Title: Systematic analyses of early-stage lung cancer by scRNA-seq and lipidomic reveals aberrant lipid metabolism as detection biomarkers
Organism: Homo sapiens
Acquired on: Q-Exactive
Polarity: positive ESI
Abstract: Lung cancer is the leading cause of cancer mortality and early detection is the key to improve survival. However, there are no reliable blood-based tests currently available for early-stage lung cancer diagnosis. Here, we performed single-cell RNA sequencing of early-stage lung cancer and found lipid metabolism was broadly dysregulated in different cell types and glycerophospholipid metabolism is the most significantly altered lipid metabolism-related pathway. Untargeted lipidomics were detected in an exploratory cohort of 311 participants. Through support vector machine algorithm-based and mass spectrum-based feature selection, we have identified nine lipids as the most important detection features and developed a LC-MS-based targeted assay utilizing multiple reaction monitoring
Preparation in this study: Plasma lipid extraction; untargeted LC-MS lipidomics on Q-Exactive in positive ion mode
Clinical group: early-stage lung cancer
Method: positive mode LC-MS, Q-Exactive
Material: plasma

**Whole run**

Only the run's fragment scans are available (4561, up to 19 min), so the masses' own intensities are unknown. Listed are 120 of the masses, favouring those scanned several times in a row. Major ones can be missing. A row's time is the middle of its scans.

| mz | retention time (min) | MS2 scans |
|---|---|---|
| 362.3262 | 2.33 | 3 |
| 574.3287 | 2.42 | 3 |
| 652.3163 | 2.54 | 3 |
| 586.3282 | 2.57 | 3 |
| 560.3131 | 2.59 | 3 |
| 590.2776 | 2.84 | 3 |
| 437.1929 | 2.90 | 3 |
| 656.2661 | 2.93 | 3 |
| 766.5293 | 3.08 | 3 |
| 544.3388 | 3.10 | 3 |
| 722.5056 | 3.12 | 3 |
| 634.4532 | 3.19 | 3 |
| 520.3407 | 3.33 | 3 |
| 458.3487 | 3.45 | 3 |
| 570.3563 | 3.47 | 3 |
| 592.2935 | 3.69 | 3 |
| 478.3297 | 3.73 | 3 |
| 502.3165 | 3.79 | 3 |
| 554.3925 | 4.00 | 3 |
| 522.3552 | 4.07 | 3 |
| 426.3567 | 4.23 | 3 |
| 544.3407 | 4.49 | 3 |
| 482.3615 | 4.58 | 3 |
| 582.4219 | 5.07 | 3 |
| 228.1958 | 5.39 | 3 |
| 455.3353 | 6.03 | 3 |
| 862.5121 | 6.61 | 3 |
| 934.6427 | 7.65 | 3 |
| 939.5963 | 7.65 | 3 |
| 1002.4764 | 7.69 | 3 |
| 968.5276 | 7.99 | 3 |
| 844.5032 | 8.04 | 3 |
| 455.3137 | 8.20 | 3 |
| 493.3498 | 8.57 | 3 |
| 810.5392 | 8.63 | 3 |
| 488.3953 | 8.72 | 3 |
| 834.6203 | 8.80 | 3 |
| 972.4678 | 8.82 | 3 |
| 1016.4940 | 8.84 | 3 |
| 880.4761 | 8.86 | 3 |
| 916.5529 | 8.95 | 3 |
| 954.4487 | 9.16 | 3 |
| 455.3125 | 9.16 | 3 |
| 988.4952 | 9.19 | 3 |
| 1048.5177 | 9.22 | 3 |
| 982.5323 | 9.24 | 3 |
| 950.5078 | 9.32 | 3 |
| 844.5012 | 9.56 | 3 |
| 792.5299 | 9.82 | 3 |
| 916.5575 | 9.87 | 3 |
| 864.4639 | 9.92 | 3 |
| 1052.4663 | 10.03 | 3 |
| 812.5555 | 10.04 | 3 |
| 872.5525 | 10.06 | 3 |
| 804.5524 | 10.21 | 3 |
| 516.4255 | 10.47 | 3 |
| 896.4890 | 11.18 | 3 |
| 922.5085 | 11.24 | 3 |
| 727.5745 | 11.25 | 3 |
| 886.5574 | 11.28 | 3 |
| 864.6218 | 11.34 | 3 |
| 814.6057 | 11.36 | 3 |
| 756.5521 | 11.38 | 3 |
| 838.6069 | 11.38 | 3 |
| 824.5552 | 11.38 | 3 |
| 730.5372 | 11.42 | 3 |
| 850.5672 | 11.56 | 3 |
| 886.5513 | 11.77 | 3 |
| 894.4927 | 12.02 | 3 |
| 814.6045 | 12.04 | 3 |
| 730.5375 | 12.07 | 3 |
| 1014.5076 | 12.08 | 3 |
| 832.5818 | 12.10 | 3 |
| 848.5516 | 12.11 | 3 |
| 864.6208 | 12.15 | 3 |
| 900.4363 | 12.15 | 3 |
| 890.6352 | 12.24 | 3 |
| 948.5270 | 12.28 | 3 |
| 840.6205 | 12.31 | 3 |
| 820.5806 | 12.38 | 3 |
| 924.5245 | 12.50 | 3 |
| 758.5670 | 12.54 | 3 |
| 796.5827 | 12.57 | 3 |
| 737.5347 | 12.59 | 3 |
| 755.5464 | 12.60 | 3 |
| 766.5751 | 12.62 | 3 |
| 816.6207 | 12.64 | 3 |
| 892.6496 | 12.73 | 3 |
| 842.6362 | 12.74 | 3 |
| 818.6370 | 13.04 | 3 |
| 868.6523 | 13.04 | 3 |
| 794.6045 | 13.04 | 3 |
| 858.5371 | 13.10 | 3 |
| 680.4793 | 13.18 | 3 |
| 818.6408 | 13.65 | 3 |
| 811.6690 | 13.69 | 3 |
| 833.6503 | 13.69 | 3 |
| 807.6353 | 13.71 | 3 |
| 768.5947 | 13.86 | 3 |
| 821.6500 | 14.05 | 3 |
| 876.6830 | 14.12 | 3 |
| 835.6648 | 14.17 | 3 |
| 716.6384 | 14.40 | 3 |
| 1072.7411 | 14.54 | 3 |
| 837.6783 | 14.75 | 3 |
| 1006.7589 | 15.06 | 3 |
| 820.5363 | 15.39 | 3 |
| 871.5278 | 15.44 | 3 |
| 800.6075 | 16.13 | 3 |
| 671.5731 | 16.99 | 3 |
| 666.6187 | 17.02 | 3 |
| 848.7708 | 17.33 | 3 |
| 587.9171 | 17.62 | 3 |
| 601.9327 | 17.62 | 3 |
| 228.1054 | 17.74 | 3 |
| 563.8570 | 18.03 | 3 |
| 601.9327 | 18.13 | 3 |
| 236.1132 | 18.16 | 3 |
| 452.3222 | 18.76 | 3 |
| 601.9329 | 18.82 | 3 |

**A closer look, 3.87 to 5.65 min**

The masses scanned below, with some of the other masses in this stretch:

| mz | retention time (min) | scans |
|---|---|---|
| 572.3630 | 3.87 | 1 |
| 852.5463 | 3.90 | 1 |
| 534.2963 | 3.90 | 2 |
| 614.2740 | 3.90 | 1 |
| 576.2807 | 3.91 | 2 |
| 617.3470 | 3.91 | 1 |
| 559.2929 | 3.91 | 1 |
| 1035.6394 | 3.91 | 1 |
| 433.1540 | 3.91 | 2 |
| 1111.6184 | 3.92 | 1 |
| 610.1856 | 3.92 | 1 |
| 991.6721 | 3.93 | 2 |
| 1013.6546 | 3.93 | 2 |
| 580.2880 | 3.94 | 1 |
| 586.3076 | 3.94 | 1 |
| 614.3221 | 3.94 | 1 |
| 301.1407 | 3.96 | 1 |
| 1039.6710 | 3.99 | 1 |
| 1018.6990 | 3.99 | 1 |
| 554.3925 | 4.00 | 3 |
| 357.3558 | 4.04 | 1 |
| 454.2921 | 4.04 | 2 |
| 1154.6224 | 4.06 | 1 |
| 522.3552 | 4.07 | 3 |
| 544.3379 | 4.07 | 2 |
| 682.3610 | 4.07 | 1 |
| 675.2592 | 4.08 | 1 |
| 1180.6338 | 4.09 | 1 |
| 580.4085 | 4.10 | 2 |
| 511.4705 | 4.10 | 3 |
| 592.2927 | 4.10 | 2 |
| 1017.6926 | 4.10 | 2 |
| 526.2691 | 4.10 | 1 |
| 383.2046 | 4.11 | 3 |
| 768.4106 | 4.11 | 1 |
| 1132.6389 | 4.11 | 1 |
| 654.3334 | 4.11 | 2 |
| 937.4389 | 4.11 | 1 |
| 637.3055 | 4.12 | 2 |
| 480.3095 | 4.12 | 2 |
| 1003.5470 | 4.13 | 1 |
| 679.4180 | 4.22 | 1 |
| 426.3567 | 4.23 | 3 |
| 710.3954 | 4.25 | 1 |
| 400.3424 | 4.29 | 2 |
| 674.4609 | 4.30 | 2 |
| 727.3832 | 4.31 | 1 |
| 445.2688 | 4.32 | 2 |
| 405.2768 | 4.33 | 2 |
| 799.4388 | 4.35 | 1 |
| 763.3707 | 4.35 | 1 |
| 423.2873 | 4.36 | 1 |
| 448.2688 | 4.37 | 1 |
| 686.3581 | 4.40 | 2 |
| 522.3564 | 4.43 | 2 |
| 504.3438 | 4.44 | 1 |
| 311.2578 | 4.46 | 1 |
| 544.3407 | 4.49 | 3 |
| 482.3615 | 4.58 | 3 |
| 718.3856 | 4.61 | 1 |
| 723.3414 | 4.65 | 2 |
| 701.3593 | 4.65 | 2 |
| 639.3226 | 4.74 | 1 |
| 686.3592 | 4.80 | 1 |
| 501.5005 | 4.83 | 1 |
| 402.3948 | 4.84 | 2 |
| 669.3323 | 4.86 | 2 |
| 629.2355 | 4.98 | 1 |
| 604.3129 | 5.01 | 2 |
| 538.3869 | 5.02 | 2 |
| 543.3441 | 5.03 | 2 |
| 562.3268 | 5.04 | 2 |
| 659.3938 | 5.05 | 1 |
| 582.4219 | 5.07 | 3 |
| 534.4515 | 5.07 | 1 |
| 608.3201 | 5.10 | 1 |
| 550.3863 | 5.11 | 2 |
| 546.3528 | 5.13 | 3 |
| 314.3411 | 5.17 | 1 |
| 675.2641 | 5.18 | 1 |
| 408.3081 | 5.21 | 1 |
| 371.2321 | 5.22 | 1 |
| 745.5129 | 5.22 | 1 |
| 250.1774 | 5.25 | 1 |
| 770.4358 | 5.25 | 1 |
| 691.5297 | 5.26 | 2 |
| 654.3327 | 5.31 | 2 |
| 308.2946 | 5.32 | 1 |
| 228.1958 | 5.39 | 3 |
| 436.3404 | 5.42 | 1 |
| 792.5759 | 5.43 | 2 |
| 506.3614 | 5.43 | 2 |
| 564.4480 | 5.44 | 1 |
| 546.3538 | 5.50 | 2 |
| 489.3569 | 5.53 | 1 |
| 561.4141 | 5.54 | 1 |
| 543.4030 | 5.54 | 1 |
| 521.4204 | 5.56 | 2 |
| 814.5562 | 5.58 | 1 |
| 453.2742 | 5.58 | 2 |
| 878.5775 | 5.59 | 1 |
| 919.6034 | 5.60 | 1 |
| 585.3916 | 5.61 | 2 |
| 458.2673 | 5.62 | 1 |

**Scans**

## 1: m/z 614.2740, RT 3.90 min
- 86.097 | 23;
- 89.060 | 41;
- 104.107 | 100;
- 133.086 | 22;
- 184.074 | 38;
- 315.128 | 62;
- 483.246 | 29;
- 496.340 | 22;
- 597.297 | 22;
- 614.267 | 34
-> Small ions: 104.107 C5H14NO+, 89.060 C4H9O2+, 86.097 C5H12N+. Often a marker: 104.107 (choline), 89.060 (polyethylene glycol unit); isomers are possible. Tentative formulas, best first: C29H45NO11P+, score 0.19; C36H40NO8+, score 0.13.

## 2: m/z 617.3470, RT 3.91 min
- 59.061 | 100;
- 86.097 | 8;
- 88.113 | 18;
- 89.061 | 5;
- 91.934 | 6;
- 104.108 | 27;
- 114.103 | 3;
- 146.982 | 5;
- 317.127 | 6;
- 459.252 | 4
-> Small ions: 104.108 C5H14NO+, 89.061 C4H9O2+, 88.113 C5H14N+, 86.097 C5H12N+, 59.061 C2H7N2+. Often a marker: 104.108 (choline); isomers are possible.

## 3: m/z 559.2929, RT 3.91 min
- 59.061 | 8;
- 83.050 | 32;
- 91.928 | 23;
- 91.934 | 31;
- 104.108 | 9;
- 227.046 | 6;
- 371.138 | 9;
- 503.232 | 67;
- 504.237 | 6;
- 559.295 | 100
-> Mass differences fit C4H8 to 503.232. Small ions: 104.108 C5H14NO+, 59.061 C2H7N2+.

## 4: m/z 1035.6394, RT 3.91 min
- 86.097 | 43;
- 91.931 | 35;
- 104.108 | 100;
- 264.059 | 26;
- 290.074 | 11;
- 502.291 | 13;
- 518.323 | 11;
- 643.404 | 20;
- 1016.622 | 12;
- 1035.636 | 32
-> Small ions: 104.108 C5H14NO+, 86.097 C5H12N+. Often a marker: 104.108 (choline); isomers are possible.

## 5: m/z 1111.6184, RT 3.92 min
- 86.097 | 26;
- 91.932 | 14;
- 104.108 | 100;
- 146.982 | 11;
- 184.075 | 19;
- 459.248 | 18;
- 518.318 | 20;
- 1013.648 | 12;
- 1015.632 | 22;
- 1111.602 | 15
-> Mass differences fit H3PO4 to 1013.648. Small ions: 104.108 C5H14NO+, 86.097 C5H12N+. Often a marker: 104.108 (choline); isomers are possible.

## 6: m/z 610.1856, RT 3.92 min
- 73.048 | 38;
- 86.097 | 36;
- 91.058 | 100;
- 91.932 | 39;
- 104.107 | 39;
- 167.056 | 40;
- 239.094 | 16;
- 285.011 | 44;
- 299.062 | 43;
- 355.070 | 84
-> Reads as siloxane background ion.

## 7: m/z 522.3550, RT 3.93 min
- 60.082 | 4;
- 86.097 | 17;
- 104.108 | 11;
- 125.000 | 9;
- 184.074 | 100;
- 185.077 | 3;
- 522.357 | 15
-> Fragments are those of a lysophosphatidylcholine. Mass fits LPC 18:1, C26H52NO7P, as [M+H]+.
Annotated peaks: 86.097 = C5H12N+; 104.108 = C5H14NO+; 125.000 = C2H6O4P+; 184.074 = C5H15NO4P+; 522.357 = C26H53NO7P+ (precursor)

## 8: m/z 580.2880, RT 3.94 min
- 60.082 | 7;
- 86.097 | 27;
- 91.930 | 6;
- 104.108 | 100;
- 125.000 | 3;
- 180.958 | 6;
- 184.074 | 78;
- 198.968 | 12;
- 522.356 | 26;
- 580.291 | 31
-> Small ions: 104.108 C5H14NO+, 86.097 C5H12N+, 60.082 C3H10N+. Often a marker: 104.108 (choline); isomers are possible.

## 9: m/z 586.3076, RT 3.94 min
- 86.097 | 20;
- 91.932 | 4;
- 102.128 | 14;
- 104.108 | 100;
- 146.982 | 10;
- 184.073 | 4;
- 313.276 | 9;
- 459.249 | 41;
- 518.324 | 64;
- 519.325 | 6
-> Small ions: 104.108 C5H14NO+, 102.128 C6H16N+, 86.097 C5H12N+. Often a marker: 104.108 (choline); isomers are possible.

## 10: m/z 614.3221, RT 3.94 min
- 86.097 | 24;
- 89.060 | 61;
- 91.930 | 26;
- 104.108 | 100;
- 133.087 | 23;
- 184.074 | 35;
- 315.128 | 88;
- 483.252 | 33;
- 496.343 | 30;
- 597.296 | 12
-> Mass differences fit NH3 to 597.296. Small ions: 104.108 C5H14NO+, 89.060 C4H9O2+, 86.097 C5H12N+. Often a marker: 104.108 (choline), 89.060 (polyethylene glycol unit); isomers are possible.

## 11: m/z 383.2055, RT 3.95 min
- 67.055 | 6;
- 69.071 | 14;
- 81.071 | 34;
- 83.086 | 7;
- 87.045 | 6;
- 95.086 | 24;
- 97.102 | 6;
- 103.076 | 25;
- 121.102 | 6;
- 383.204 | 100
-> Likely Tributyl citrate, CCCCOC(=O)CC(O)(CC(=O)OCCCC)C(=O)OCCCC (C18H32O7, [M+Na]+). A better scan would help confirm this.
Annotated peaks: 67.055 = C5H7+; 69.071 = C5H9+; 81.071 = C6H9+; 83.086 = C6H11+; 87.045 = C4H7O2+; 95.086 = C7H11+; 97.102 = C7H13+; 103.076 = C5H11O2+ from *C(=O)OCCCC; 121.102 = C9H13+; 383.204 = C18H32NaO7+ (precursor)
Candidates for C18H32O7 [M+Na]+, with the chance of each: Tributyl citrate, CCCCOC(=O)CC(O)(CC(=O)OCCCC)C(=O)OCCCC 71%; not listed 29%

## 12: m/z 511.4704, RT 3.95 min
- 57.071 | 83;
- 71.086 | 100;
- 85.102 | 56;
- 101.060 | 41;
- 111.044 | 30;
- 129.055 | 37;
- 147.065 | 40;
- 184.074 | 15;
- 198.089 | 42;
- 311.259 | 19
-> Small ions: 85.102 C6H13+, 71.086 C5H11+, 57.071 C4H9+.

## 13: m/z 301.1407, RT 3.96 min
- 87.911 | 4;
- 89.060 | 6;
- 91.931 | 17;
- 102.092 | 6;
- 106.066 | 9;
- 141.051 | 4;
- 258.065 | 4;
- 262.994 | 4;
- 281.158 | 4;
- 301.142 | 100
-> Small ions: 106.066 C7H8N+, 89.060 C4H9O2+. Often a marker: 89.060 (polyethylene glycol unit); isomers are possible.

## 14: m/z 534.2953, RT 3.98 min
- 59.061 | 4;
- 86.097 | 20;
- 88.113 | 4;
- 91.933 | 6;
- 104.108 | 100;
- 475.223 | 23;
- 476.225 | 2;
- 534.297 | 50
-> Probably LPC 16:0, C24H50NO7P, as [M+K]+.
Annotated peaks: 86.097 = C5H12N+; 104.108 = C5H14NO+; 475.223 = C21H41KO7P+ loss of C3H9N; 534.297 = C24H50KNO7P+ (precursor)

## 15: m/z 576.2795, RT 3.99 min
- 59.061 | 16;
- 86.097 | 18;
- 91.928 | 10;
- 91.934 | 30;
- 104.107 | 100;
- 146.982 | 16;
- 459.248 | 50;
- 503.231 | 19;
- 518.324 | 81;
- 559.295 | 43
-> Small ions: 104.107 C5H14NO+, 86.097 C5H12N+, 59.061 C2H7N2+. Often a marker: 104.107 (choline); isomers are possible.

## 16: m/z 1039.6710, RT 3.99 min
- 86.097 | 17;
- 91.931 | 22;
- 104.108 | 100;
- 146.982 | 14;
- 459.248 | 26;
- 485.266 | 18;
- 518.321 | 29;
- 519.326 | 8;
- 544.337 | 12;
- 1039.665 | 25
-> Probably LPC 18:2, C26H50NO7P, as [2M+H]+. Another ion of the same compound would help confirm this.
Annotated peaks: 86.097 = C5H12N+; 104.108 = C5H14NO+; 1039.665 = C52H101N2O14P2+ (precursor)

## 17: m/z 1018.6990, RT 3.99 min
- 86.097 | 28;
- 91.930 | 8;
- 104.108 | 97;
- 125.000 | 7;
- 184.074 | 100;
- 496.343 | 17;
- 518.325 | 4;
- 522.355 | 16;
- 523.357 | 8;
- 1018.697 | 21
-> Small ions: 104.108 C5H14NO+, 86.097 C5H12N+. Often a marker: 104.108 (choline); isomers are possible.

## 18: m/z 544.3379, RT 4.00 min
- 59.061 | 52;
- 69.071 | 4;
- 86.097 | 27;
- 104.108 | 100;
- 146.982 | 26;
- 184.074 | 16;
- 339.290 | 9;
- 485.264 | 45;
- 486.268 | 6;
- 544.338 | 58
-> Comes out with scan 7, and the two masses fit one molecule, C26H52NO7P, as [M+H]+ there and [M+Na]+ here. That would make the ion C26H52NNaO7P+.
Annotated peaks: 69.071 = C5H9+; 86.097 = C5H12N+; 104.108 = C5H14NO+; 146.982 = C2H5NaO4P+; 485.264 = C23H43NaO7P+ loss of C3H9N; 544.338 = C26H52NNaO7P+ (precursor)

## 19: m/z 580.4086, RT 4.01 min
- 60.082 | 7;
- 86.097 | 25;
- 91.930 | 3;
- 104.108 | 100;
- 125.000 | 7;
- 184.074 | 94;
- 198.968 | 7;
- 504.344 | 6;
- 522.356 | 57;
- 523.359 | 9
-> Ion formula probably C28H59N3O7P+. Likely class: Glycerophospholipids.
Annotated peaks: 60.082 = C3H10N+; 86.097 = C5H12N+; 104.108 = C5H14NO+; 125.000 = C2H6O4P+; 504.344 = C26H51NO6P+ loss of C2H8N2O; 522.356 = C26H53NO7P+ loss of C2H6N2

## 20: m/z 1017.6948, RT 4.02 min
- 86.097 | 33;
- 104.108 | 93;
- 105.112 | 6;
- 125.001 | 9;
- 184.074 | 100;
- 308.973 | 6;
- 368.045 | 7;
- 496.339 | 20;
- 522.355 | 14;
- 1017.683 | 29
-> Small ions: 104.108 C5H14NO+, 86.097 C5H12N+. Often a marker: 104.108 (choline); isomers are possible.

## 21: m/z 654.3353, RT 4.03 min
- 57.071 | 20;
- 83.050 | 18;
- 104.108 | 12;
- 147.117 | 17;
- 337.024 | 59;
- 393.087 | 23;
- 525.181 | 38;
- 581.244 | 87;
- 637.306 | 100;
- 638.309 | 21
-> Ion formula probably C33H54NO8P2+.
Annotated peaks: 57.071 = C4H9+; 83.050 = C5H7O+; 147.117 = C11H15+; 393.087 = C15H23O8P2+; 525.181 = C25H35O8P2+; 581.244 = C29H43O8P2+ loss of C4H11N; 637.306 = C33H51O8P2+ loss of NH3
Candidates for C33H50O8P2 [M+NH4]+, with the chance of each: CC(C)(C)c1ccc(OP2(=O)OCC3(CO2)COP(=O)(Oc2ccc(C(C)(C)C)cc2C(C)(C)C)OC3)c(C(C)(C)C)c1 51%; not listed 49%

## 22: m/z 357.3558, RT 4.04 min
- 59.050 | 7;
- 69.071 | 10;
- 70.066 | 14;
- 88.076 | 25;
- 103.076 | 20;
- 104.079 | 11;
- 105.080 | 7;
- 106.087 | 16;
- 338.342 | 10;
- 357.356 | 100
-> Small ions: 106.087 C4H12NO2+, 88.076 C4H10NO+, 70.066 C4H8N+, 69.071 C5H9+, 59.050 C3H7O+. Often a marker: 70.066 (proline immonium); isomers are possible.

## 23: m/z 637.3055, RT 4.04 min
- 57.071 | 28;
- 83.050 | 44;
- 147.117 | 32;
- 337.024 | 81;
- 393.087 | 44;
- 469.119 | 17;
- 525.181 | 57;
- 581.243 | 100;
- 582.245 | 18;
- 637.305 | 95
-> Ion formula probably C33H51O8P2+.
Annotated peaks: 57.071 = C4H9+; 83.050 = C5H7O+; 147.117 = C11H15+; 393.087 = C15H23O8P2+; 469.119 = C21H27O8P2+; 525.181 = C25H35O8P2+; 581.243 = C29H43O8P2+ loss of C4H8; 637.305 = C33H51O8P2+ (precursor)

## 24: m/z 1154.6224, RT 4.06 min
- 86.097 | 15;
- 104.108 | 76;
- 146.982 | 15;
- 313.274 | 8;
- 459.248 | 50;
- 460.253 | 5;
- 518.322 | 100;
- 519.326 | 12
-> Small ions: 104.108 C5H14NO+, 86.097 C5H12N+. Often a marker: 104.108 (choline); isomers are possible.

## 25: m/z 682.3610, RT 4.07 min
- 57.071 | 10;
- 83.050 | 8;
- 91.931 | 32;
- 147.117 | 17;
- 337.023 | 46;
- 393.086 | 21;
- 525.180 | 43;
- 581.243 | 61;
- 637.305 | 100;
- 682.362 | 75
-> Mass differences fit C2H7N to 637.305. Small ions: 57.071 C4H9+.

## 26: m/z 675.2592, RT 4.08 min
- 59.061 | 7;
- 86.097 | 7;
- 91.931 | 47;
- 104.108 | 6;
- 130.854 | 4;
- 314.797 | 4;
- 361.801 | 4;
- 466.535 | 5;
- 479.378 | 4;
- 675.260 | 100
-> Small ions: 104.108 C5H14NO+, 86.097 C5H12N+, 59.061 C2H7N2+.

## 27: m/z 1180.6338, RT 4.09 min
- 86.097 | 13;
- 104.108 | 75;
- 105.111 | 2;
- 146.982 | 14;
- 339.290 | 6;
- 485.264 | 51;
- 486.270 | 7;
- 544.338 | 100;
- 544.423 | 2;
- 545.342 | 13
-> Small ions: 104.108 C5H14NO+, 86.097 C5H12N+. Often a marker: 104.108 (choline); isomers are possible.

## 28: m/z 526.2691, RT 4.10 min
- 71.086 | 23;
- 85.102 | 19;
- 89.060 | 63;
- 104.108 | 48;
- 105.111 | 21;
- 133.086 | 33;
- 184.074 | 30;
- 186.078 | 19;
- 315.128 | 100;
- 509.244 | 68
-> Mass differences fit NH3 to 509.244. Small ions: 104.108 C5H14NO+, 89.060 C4H9O2+, 85.102 C6H13+, 71.086 C5H11+. Often a marker: 104.108 (choline), 89.060 (polyethylene glycol unit); isomers are possible.

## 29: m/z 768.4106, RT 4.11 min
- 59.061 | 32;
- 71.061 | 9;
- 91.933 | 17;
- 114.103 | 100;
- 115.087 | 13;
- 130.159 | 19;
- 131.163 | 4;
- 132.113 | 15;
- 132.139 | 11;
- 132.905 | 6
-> Small ions: 132.139 C7H18NO+, 132.113 C5H14N3O+, 130.159 C8H20N+, 115.087 C5H11N2O+, 71.061 C3H7N2+, 59.061 C2H7N2+.

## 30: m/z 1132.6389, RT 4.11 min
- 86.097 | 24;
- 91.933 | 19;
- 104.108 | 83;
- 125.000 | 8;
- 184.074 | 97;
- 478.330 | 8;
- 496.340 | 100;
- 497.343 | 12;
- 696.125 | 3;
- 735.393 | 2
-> Small ions: 104.108 C5H14NO+, 86.097 C5H12N+. Often a marker: 104.108 (choline); isomers are possible.

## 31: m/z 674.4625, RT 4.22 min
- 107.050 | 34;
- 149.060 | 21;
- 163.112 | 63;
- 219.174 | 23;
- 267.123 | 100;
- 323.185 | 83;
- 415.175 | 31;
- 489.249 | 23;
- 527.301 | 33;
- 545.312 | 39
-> Likely CC(C)(C)c1cc(CCC(=O)OCC(CO)(CO)COC(=O)CCc2cc(C(C)(C)C)c(O)c(C(C)(C)C)c2)cc(C(C)(C)C)c1O (C39H60O8, [M+NH4]+). Likely class: Benzene and substituted derivatives.
Annotated peaks: 107.050 = C7H7O+ hydroxybenzyl; 149.060 = C9H9O2+; 163.112 = C11H15O+; 219.174 = C15H23O+ from *Cc1cc(C(C)(C)C)c(O)c(C(C)(C)C)c1; 267.123 = C14H19O5+; 323.185 = C18H27O5+; 489.249 = C27H37O8+; 545.312 = C31H45O8+
Candidates for C39H60O8 [M+NH4]+, with the chance of each: CC(C)(C)c1cc(CCC(=O)OCC(CO)(CO)COC(=O)CCc2cc(C(C)(C)C)c(O)c(C(C)(C)C)c2)cc(C(C)(C)C)c1O 76%; not listed 24%

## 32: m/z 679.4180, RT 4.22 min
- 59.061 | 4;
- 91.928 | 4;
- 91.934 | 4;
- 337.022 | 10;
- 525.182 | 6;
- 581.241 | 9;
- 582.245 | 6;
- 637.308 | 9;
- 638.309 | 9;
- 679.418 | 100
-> Appears at about the same time as scan 31, and together they fit one molecule, C39H60O8, as [M+NH4]+ there and [M+Na]+ here. The ion is then C39H60NaO8+.

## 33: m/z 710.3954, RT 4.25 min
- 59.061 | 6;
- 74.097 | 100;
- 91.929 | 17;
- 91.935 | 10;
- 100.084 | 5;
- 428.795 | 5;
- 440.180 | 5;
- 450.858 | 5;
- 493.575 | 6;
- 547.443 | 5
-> Small ions: 74.097 C4H12N+, 59.061 C2H7N2+.

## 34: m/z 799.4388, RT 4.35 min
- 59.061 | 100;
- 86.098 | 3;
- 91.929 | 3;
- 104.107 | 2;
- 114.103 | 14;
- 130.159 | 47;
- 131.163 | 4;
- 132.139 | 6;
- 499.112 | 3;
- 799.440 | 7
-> Small ions: 132.139 C7H18NO+, 130.159 C8H20N+, 59.061 C2H7N2+.

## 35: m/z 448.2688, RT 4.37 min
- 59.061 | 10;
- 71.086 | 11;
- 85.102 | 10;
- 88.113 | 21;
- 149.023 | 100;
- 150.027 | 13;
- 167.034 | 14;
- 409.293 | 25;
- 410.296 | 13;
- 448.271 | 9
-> Small ions: 88.113 C5H14N+, 85.102 C6H13+, 71.086 C5H11+, 59.061 C2H7N2+.

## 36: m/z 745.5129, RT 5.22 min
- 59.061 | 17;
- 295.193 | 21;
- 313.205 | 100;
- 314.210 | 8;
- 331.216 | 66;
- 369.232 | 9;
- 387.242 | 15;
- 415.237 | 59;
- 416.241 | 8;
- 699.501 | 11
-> Ion formula probably C38H74NaO12+. Another ion of the same compound would help confirm this. Some main peaks are unassigned, so the spectrum may be mixed.

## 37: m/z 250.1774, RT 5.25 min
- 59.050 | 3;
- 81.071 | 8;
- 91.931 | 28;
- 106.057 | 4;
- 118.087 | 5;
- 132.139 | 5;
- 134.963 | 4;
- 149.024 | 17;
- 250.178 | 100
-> Composition C13H25NNaO2+; not identified further. Another ion of the same compound would help confirm this.

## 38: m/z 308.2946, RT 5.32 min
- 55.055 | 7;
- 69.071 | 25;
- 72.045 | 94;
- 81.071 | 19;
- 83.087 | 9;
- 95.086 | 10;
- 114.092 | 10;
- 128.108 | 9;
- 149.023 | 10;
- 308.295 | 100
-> Tentatively the lipid FA 18:2 amide of dimethylamine (C20H37NO, [M+H]+).
Annotated peaks: 55.055 = C4H7+; 69.071 = C5H9+; 72.045 = C3H6NO+; 81.071 = C6H9+; 83.087 = C6H11+; 95.086 = C7H11+; 114.092 = C6H12NO+; 128.108 = C7H14NO+; 308.295 = C20H38NO+ (precursor)

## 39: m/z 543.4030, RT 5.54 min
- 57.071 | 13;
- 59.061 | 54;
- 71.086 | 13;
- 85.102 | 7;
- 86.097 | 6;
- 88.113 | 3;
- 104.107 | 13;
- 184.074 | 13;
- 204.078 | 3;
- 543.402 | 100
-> Small ions: 104.107 C5H14NO+, 88.113 C5H14N+, 86.097 C5H12N+, 85.102 C6H13+, 71.086 C5H11+, 59.061 C2H7N2+, 57.071 C4H9+. Often a marker: 104.107 (choline); isomers are possible.

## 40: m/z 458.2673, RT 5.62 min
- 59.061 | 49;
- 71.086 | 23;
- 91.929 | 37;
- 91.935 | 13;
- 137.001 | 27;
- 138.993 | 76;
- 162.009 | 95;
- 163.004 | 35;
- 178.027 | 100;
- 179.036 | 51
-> Small ions: 71.086 C5H11+, 59.061 C2H7N2+.

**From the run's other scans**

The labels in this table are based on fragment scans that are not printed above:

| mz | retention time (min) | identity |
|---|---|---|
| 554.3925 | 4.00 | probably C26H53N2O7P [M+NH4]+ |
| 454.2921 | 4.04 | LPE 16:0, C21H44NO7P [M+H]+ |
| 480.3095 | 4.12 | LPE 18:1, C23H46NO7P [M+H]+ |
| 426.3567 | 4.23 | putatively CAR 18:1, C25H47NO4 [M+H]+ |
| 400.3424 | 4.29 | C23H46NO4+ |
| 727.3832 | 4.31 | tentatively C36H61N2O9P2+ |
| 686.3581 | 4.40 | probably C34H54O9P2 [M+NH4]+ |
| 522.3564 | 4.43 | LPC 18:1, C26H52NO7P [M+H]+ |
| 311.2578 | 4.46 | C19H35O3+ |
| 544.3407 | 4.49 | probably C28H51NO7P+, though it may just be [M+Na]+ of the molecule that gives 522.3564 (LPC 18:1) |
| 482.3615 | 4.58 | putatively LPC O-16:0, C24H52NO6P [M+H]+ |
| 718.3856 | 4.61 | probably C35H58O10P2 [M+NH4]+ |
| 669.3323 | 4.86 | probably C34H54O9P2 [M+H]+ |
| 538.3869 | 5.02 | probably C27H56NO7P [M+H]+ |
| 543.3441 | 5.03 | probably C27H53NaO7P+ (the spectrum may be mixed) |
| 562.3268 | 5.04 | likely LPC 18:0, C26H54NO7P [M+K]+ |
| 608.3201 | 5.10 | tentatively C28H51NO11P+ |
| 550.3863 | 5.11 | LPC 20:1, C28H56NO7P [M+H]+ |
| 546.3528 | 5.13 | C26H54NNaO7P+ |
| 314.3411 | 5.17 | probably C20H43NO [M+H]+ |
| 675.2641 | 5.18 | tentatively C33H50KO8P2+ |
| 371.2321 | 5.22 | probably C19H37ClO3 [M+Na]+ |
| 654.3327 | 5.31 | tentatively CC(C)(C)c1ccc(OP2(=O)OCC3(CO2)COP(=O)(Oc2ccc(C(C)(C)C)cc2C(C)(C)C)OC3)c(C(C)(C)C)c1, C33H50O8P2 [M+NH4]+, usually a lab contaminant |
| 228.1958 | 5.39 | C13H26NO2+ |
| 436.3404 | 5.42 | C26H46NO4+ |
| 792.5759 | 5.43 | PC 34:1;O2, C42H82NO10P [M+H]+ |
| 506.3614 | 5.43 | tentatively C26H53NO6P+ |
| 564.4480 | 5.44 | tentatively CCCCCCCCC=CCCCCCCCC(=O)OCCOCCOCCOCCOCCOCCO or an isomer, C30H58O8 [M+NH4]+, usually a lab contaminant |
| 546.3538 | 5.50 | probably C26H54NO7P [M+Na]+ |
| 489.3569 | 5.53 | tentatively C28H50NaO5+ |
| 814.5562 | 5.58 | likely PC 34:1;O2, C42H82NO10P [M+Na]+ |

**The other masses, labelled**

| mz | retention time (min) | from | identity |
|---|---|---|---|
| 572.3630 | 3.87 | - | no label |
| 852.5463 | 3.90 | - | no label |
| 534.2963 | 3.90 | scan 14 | likely LPC 16:0, C24H50NO7P [M+K]+ |
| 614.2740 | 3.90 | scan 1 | no label |
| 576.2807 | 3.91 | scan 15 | no label |
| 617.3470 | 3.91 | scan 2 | no label |
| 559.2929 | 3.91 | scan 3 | no label |
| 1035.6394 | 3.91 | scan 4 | no label |
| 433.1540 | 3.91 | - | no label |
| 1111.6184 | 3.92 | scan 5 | no label |
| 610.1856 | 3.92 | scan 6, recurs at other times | probably a siloxane background ion (perhaps background, or a peak's tail) |
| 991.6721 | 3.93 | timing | probably [2M+H]+ of the molecule that gives 534.2963 (likely LPC 16:0) |
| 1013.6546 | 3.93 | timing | probably [2M+Na]+ of the molecule that gives 534.2963 (likely LPC 16:0) |
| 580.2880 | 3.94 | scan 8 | no label |
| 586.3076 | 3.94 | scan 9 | no label |
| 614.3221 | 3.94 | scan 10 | no label |
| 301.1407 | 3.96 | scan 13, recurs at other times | no label (perhaps background, or a peak's tail) |
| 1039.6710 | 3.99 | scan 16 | likely LPC 18:2, C26H50NO7P [2M+H]+ |
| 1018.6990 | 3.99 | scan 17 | no label |
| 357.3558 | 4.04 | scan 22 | no label |
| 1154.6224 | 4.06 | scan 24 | no label |
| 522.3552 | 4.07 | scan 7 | LPC 18:1, C26H52NO7P [M+H]+ |
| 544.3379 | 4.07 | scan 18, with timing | probably [M+Na]+ of the molecule that gives 522.3552 (LPC 18:1) |
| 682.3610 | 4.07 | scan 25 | no label |
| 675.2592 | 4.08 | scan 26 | no label |
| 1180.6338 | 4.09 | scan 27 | no label |
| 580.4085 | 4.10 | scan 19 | tentatively C28H59N3O7P+ |
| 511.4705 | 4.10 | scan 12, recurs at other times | no label (perhaps background, or a peak's tail) |
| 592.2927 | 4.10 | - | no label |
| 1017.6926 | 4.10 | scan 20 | no label |
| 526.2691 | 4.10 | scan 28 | no label |
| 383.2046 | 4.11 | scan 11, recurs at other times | likely Tributyl citrate, C18H32O7 [M+Na]+, usually a lab contaminant (perhaps background, or a peak's tail) |
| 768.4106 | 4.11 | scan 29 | no label |
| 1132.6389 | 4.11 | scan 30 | no label |
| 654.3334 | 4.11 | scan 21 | tentatively C33H54NO8P2+ |
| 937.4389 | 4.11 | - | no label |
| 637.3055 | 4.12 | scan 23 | tentatively C33H51O8P2+ |
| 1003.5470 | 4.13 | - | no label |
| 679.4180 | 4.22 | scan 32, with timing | probably [M+Na]+ of the molecule that gives 674.4609 (C39H60O8), usually a lab contaminant |
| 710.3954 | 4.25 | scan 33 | no label |
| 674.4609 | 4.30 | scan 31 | likely CC(C)(C)c1cc(CCC(=O)OCC(CO)(CO)COC(=O)CCc2cc(C(C)(C)C)c(O)c(C(C)(C)C)c2)cc(C(C)(C)C)c1O, C39H60O8 [M+NH4]+, usually a lab contaminant |
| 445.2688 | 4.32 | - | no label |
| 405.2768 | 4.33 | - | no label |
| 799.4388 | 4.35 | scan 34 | no label |
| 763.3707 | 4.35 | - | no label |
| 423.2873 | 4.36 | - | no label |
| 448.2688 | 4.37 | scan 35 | no label |
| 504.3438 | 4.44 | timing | probably [M+H-H2O]+ of the molecule that gives 522.3564 (LPC 18:1) |
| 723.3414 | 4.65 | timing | probably [M+Na]+ of the molecule that gives 718.3856 (C35H58O10P2) |
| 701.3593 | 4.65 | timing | probably [M+H]+ of the molecule that gives 718.3856 (C35H58O10P2) |
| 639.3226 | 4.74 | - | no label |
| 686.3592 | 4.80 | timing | probably [M+NH4]+ of the molecule that gives 669.3323 (C34H54O9P2) |
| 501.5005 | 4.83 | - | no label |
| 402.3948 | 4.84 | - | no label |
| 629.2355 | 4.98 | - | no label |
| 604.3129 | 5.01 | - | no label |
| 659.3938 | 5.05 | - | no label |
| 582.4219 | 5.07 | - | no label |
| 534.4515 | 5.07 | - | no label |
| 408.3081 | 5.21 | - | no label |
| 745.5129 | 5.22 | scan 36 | tentatively C38H74NaO12+ (the spectrum may be mixed) |
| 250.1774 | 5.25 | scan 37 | probably C13H25NNaO2+ |
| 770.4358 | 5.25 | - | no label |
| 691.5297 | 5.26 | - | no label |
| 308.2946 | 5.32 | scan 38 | tentatively FA 18:2 amide of dimethylamine, C20H37NO [M+H]+ |
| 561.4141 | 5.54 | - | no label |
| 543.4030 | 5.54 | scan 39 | no label |
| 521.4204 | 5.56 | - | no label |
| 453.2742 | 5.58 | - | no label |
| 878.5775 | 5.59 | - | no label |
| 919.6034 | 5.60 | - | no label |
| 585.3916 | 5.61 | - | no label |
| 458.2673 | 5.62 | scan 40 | no label |

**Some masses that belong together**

- At 3.90 min, 3 masses probably come from one molecule, likely LPC 16:0 (C24H50NO7P): 534.2963 [M+K]+, 991.6721 [2M+H]+ and 1013.6546 [2M+Na]+.
- At 4.07 min, 2 masses probably come from one molecule, LPC 18:1 (C26H52NO7P): 522.3552 [M+H]+ and 544.3379 [M+Na]+.
- At 4.30 min, 2 masses probably come from one molecule, likely CC(C)(C)c1cc(CCC(=O)OCC(CO)(CO)COC(=O)CCc2cc(C(C)(C)C)c(O)c(C(C)(C)C)c2)cc(C(C)(C)C)c1O (C39H60O8), usually a lab contaminant: 674.4609 [M+NH4]+ and 679.4180 [M+Na]+.
- At 4.43 min, 2 masses probably come from one molecule, LPC 18:1 (C26H52NO7P): 522.3564 [M+H]+ and 504.3438 [M+H-H2O]+.
- At 4.61 min, 3 masses probably come from one molecule, C35H58O10P2: 718.3856 [M+NH4]+, 701.3593 [M+H]+ and 723.3414 [M+Na]+.
- At 4.86 min, 2 masses probably come from one molecule, C34H54O9P2: 669.3323 [M+H]+ and 686.3592 [M+NH4]+.